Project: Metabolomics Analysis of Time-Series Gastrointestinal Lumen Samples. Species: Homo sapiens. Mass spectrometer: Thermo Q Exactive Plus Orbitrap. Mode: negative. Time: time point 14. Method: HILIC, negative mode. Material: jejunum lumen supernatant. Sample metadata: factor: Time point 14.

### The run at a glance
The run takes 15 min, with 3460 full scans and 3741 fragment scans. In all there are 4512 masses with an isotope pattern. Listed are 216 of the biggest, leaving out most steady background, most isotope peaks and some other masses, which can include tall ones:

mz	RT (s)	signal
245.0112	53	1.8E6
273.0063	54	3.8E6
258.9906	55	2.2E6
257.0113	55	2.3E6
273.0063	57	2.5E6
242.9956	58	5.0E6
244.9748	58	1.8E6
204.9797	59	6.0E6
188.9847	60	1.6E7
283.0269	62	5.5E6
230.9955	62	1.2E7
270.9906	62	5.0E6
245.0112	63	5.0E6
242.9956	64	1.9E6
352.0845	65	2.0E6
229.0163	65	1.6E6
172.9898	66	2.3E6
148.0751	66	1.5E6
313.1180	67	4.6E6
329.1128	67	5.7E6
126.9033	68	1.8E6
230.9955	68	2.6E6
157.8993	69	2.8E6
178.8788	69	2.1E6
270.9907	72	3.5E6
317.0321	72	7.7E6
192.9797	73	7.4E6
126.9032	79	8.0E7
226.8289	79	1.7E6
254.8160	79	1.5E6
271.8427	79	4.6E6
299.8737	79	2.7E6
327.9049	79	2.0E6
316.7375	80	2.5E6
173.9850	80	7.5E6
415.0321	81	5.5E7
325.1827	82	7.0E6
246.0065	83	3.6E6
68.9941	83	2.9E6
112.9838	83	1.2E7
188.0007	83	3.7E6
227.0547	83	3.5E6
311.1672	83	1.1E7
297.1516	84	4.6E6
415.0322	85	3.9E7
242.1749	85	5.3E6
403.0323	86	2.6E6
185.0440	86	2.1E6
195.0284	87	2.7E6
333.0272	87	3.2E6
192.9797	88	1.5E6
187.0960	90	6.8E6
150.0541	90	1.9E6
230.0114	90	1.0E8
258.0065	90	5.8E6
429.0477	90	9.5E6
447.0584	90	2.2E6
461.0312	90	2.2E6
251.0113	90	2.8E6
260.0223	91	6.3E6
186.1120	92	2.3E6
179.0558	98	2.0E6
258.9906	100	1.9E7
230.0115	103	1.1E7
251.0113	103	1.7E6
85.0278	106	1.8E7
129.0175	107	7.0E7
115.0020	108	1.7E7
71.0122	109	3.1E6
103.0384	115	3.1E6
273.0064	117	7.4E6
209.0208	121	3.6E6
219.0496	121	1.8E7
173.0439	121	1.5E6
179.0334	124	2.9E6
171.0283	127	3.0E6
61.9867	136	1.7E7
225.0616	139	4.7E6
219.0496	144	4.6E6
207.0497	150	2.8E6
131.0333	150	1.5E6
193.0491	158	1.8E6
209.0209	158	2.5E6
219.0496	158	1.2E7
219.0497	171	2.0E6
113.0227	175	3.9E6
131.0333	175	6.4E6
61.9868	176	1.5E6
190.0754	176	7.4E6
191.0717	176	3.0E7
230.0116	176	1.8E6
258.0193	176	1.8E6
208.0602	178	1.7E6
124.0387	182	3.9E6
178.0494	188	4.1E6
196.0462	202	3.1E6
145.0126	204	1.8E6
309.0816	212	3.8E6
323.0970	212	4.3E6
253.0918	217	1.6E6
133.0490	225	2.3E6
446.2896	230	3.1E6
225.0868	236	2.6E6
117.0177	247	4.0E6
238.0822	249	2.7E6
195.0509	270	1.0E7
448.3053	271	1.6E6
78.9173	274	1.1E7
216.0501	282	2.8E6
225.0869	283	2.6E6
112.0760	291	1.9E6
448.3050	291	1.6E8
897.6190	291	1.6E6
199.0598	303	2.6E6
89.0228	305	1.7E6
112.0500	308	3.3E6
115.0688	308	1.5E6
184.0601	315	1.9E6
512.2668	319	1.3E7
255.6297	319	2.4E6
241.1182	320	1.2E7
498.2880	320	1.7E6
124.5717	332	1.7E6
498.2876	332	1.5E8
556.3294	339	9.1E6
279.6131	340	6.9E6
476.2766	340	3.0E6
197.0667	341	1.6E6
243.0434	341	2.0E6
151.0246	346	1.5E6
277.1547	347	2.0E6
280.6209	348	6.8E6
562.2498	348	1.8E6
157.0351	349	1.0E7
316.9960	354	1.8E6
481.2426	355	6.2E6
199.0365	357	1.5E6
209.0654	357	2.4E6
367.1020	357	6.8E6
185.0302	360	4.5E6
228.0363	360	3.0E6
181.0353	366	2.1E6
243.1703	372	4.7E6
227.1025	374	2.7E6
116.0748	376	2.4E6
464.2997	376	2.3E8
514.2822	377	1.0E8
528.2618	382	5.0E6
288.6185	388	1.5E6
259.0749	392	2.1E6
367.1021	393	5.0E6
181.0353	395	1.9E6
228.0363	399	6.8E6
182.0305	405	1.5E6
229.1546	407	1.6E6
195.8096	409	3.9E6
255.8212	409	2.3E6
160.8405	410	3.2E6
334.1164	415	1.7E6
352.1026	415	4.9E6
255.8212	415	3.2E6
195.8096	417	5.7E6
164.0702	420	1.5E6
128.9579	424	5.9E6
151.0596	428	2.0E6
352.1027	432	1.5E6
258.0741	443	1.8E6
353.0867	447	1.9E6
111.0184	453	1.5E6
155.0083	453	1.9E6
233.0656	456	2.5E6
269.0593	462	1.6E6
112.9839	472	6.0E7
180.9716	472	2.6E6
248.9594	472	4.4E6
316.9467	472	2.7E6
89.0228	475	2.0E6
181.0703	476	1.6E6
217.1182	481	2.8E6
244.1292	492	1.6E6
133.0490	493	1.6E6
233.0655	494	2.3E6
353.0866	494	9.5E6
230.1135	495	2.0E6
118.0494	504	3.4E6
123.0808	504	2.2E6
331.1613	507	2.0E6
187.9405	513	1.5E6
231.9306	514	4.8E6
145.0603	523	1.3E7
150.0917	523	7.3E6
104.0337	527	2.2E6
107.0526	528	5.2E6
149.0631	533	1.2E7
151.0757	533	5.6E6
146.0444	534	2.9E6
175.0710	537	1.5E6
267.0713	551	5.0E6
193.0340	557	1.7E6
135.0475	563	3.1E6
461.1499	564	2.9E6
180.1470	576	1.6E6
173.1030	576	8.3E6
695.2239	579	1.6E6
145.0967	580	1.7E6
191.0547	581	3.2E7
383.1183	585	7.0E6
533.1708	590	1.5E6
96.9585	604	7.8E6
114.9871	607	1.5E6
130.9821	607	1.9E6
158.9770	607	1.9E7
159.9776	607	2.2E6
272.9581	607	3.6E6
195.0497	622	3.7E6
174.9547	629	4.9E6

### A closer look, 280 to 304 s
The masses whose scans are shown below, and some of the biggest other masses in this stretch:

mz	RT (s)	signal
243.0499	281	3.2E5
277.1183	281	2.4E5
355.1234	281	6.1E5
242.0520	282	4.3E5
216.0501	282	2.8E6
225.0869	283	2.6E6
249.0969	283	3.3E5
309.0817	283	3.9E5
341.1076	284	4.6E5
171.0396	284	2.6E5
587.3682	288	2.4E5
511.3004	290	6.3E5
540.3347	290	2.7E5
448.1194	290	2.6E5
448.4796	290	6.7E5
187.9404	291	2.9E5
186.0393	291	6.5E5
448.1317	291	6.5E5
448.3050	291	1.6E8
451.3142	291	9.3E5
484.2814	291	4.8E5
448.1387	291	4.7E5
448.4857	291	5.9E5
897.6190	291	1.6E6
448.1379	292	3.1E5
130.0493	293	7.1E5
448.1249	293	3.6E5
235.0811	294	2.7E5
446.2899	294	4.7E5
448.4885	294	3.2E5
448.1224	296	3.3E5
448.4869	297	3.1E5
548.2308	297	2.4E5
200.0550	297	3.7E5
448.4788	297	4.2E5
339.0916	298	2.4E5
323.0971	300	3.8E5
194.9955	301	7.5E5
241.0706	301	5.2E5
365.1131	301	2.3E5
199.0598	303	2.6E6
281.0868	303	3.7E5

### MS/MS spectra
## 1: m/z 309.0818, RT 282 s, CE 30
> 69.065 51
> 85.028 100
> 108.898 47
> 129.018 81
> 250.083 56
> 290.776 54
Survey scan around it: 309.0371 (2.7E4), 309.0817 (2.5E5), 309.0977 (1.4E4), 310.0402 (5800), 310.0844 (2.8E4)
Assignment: Ion formula probably C11H17O10-. A better scan would help confirm this.

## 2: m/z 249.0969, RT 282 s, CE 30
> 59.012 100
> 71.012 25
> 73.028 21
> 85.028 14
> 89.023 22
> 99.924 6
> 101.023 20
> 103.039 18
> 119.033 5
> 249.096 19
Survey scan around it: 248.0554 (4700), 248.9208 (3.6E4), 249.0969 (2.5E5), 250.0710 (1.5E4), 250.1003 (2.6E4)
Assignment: Fragments: 89.023 C3H5O3-, 71.012 C3H3O2-, 59.012 C2H3O2-. Likely formula C10H18O7 ([M-H]-, ion C10H17O7-).
Structure candidates for C10H18O7 [M-H]-, most likely first:
- 0.43 CC(CC(=O)O)OC1OC(C)C(O)C(O)C1O
- 0.04 CC1OC(OCCCC(=O)O)C(O)C(O)C1O (in silico)
- 0.53 other

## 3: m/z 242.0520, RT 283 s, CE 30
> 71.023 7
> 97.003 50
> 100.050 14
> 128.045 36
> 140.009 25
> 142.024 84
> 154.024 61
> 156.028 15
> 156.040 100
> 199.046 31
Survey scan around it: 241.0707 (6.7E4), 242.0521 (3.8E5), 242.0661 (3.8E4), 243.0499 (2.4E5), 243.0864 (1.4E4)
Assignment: Fragments: 199.046 C6H7N4O4-, 156.040 C5H6N3O3-, 154.024 C5H4N3O3-, 142.024 C4H4N3O3-, 128.045 C4H6N3O2-, 97.003 C3HN2O2-. Ion formula probably C7H8N5O5-.

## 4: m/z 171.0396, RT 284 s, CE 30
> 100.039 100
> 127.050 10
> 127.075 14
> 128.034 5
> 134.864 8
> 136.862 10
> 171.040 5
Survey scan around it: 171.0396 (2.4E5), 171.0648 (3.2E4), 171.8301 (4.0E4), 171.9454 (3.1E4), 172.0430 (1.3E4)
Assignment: Assigned ions: 128.034 C5H6NO3-, 127.050 C5H7N2O2-, 100.039 C4H6NO2-. Tentatively hydantoin-5-propionic acid, O=C(O)CCC1NC(=O)NC1=O (C6H8N2O4, [M-H]-).
Structure candidates for C6H8N2O4 [M-H]-, most likely first:
- 0.68 hydantoin-5-propionic acid, O=C(O)CCC1NC(=O)NC1=O
- 0.04 2-(4-methyl-2,5-dioxoimidazolidin-4-yl)acetic acid, CC1(CC(=O)O)NC(=O)NC1=O
- 0.28 other

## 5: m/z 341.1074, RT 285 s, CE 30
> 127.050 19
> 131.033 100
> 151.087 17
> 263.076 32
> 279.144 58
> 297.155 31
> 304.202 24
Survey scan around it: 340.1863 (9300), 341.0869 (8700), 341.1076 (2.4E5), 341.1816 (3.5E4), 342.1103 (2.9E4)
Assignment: Ion formula probably C12H21O11-. A better scan would help confirm this. Much of the strong signal is not assigned to this ion.

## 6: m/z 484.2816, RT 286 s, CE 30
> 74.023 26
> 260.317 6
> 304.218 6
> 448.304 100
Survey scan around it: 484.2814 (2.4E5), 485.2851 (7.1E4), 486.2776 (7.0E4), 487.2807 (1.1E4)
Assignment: Assigned product ions: 448.304 C26H42NO5-, 74.023 C2H4NO2-. [M+Cl]- of C26H43NO5; probably Glycoursodeoxycholic acid, CC(CCC(=O)NCC(=O)O)C1CCC2C3C(O)CC4CC(O)CCC4(C)C3CCC12C or a near isomer.
Structure candidates for C26H43NO5 [M+Cl]-, most likely first:
- 0.26 Glycoursodeoxycholic acid, CC(CCC(=O)NCC(=O)O)C1CCC2C3C(O)CC4CC(O)CCC4(C)C3CCC12C
- 0.09 Glycohyodeoxycholic acid, CC(CCC(=O)NCC(=O)O)C1CCC2C3CC(O)C4CC(O)CCC4(C)C3CCC12C
- 0.09 glycodeoxycholic acid, CC(CCC(=O)NCC(=O)O)C1CCC2C3CCC4CC(O)CCC4(C)C3CC(O)C12C
- 0.56 other

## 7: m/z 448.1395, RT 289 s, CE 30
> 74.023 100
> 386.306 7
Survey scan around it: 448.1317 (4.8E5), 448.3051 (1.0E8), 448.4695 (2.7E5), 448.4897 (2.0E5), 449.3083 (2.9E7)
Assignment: Likely multiply charged ion. This ion alone may not settle the call.

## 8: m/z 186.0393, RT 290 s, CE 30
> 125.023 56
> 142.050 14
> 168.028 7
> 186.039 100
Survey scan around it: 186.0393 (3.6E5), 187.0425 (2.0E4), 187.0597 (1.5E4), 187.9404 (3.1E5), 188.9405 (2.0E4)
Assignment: Fragment formulas: 168.028 C7H6NO4-, 142.050 C6H8NO3-, 125.023 C6H5O3-. The ion is C7H8NO5-. Class: Carboxylic acids and derivatives.

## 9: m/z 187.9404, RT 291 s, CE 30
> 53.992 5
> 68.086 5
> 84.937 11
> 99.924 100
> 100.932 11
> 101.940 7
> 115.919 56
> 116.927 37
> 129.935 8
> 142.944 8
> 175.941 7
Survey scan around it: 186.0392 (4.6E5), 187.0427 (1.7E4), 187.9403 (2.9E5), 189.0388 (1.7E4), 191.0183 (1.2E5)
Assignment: Likely inorganic or metal-containing ion.

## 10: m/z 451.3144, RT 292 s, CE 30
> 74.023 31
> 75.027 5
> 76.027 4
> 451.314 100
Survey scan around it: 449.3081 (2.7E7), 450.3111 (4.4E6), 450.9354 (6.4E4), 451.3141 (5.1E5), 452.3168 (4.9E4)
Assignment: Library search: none. Candidate ion formulas, none certain: C25H43N2O5- 0.16. Small ions: 74.023 C2H4NO2-.

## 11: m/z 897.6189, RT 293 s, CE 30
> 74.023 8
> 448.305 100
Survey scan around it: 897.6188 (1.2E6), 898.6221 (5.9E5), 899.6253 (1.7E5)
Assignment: Comes out with scan 6, and together they fit one molecule, C26H43NO5, as [M+Cl]- there and [2M-H]- here. That would make the ion C52H85N2O10-.

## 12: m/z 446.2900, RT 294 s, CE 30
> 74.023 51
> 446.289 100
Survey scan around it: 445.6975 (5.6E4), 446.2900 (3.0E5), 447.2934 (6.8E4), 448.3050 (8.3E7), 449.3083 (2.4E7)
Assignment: Likely formula C26H41NO5 ([M-H]-, ion C26H40NO5-). Class: Steroids and steroid derivatives.

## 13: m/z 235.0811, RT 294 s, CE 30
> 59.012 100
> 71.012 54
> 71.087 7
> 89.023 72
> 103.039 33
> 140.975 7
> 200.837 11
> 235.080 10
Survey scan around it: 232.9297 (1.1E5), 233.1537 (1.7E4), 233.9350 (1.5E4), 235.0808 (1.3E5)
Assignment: Fragment formulas: 89.023 C3H5O3-, 59.012 C2H3O2-. Likely formula C9H16O7 ([M-H]-, ion C9H15O7-). Class: Organooxygen compounds.
Structure candidates for C9H16O7 [M-H]-, most likely first:
- 0.11 CC(C)(OC1OCC(O)C(O)C1O)C(=O)O (in silico)
- 0.89 other

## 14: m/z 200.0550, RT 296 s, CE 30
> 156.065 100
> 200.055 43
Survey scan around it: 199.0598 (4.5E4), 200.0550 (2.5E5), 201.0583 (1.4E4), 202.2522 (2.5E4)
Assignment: Ion formula probably C8H10NO5-. Class: Carboxylic acids and derivatives.

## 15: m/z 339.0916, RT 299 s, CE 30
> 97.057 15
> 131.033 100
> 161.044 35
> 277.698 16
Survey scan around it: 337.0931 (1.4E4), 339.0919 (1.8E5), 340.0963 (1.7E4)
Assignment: Fragments: 161.044 C6H9O5-, 131.033 C5H7O4-. Ion formula probably C12H19O11-.

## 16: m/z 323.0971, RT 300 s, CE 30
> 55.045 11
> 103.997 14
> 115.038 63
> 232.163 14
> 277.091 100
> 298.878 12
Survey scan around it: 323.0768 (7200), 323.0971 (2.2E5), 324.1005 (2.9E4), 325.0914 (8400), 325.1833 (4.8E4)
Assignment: Assigned ions: 277.091 C11H17O8-, 115.038 C5H7O3-. The ion is C12H19O10-.

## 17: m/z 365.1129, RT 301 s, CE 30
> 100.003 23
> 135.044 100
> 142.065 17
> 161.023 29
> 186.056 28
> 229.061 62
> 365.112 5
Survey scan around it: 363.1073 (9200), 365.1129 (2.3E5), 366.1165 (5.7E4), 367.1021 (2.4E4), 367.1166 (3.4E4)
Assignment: Assigned ions: 229.061 C12H9N2O3-, 161.023 C9H5O3-, 142.065 C10H8N-, 135.044 C8H7O2-, 100.003 C3H2NO3-. Putatively N-Caffeoyltryptophan (C20H18N2O5, [M-H]-): O=C(C=Cc1ccc(O)c(O)c1)NC(Cc1c[nH]c2ccccc12)C(=O)O

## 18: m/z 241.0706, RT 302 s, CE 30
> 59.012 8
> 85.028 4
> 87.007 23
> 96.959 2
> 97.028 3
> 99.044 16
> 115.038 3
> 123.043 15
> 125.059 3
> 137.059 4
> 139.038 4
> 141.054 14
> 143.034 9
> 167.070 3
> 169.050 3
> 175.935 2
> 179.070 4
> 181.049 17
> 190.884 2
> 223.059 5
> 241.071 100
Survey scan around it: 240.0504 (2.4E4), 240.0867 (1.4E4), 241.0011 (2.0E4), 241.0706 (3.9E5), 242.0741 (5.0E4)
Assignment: Peaks explained: 181.049 C9H9O4-, 87.007 C3H3O3-. The ion is C11H13O6-.

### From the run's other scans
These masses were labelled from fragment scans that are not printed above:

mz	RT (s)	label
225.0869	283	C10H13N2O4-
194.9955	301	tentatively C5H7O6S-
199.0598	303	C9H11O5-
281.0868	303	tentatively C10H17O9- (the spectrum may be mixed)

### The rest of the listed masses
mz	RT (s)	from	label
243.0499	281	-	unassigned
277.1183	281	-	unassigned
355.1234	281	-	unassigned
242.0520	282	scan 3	tentatively C7H8N5O5-
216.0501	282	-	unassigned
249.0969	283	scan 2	probably C10H18O7 [M-H]-
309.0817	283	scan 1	tentatively C11H17O10-
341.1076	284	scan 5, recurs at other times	tentatively C12H21O11- (the spectrum may be mixed) (perhaps background, or a peak's tail)
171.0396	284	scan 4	tentatively hydantoin-5-propionic acid, C6H8N2O4 [M-H]-
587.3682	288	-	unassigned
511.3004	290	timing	probably [M+NO3]- of the molecule that gives 484.2814 (likely Glycoursodeoxycholic acid or an isomer)
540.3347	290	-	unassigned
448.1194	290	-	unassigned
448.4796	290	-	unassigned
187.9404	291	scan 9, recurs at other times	probably an inorganic or metal-containing ion (perhaps background, or a peak's tail)
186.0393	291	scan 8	C7H8NO5-
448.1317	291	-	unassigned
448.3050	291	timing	probably [M-H]- of the molecule that gives 484.2814 (likely Glycoursodeoxycholic acid or an isomer)
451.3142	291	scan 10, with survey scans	probably an isotope peak of 448.3050
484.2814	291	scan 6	likely Glycoursodeoxycholic acid or an isomer, C26H43NO5 [M+Cl]-
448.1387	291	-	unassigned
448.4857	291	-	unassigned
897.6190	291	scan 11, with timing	probably [2M-H]- of the molecule that gives 484.2814 (likely Glycoursodeoxycholic acid or an isomer)
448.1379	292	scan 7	probably a multiply charged ion
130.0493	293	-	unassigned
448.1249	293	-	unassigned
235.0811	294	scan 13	probably C9H16O7 [M-H]-
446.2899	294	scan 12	probably C26H41NO5 [M-H]-
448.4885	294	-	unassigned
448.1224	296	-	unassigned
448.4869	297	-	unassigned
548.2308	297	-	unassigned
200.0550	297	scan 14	tentatively C8H10NO5-
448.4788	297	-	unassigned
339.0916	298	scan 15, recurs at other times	tentatively C12H19O11- (perhaps background, or a peak's tail)
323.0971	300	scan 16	C12H19O10-
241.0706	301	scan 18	C11H13O6-
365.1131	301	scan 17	putatively N-Caffeoyltryptophan, C20H18N2O5 [M-H]-

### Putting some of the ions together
- At 291 s, 4 masses probably come from one molecule, likely Glycoursodeoxycholic acid or an isomer (C26H43NO5): 484.2814 [M+Cl]-, 448.3050 [M-H]-, 511.3004 [M+NO3]- and 897.6190 [2M-H]-.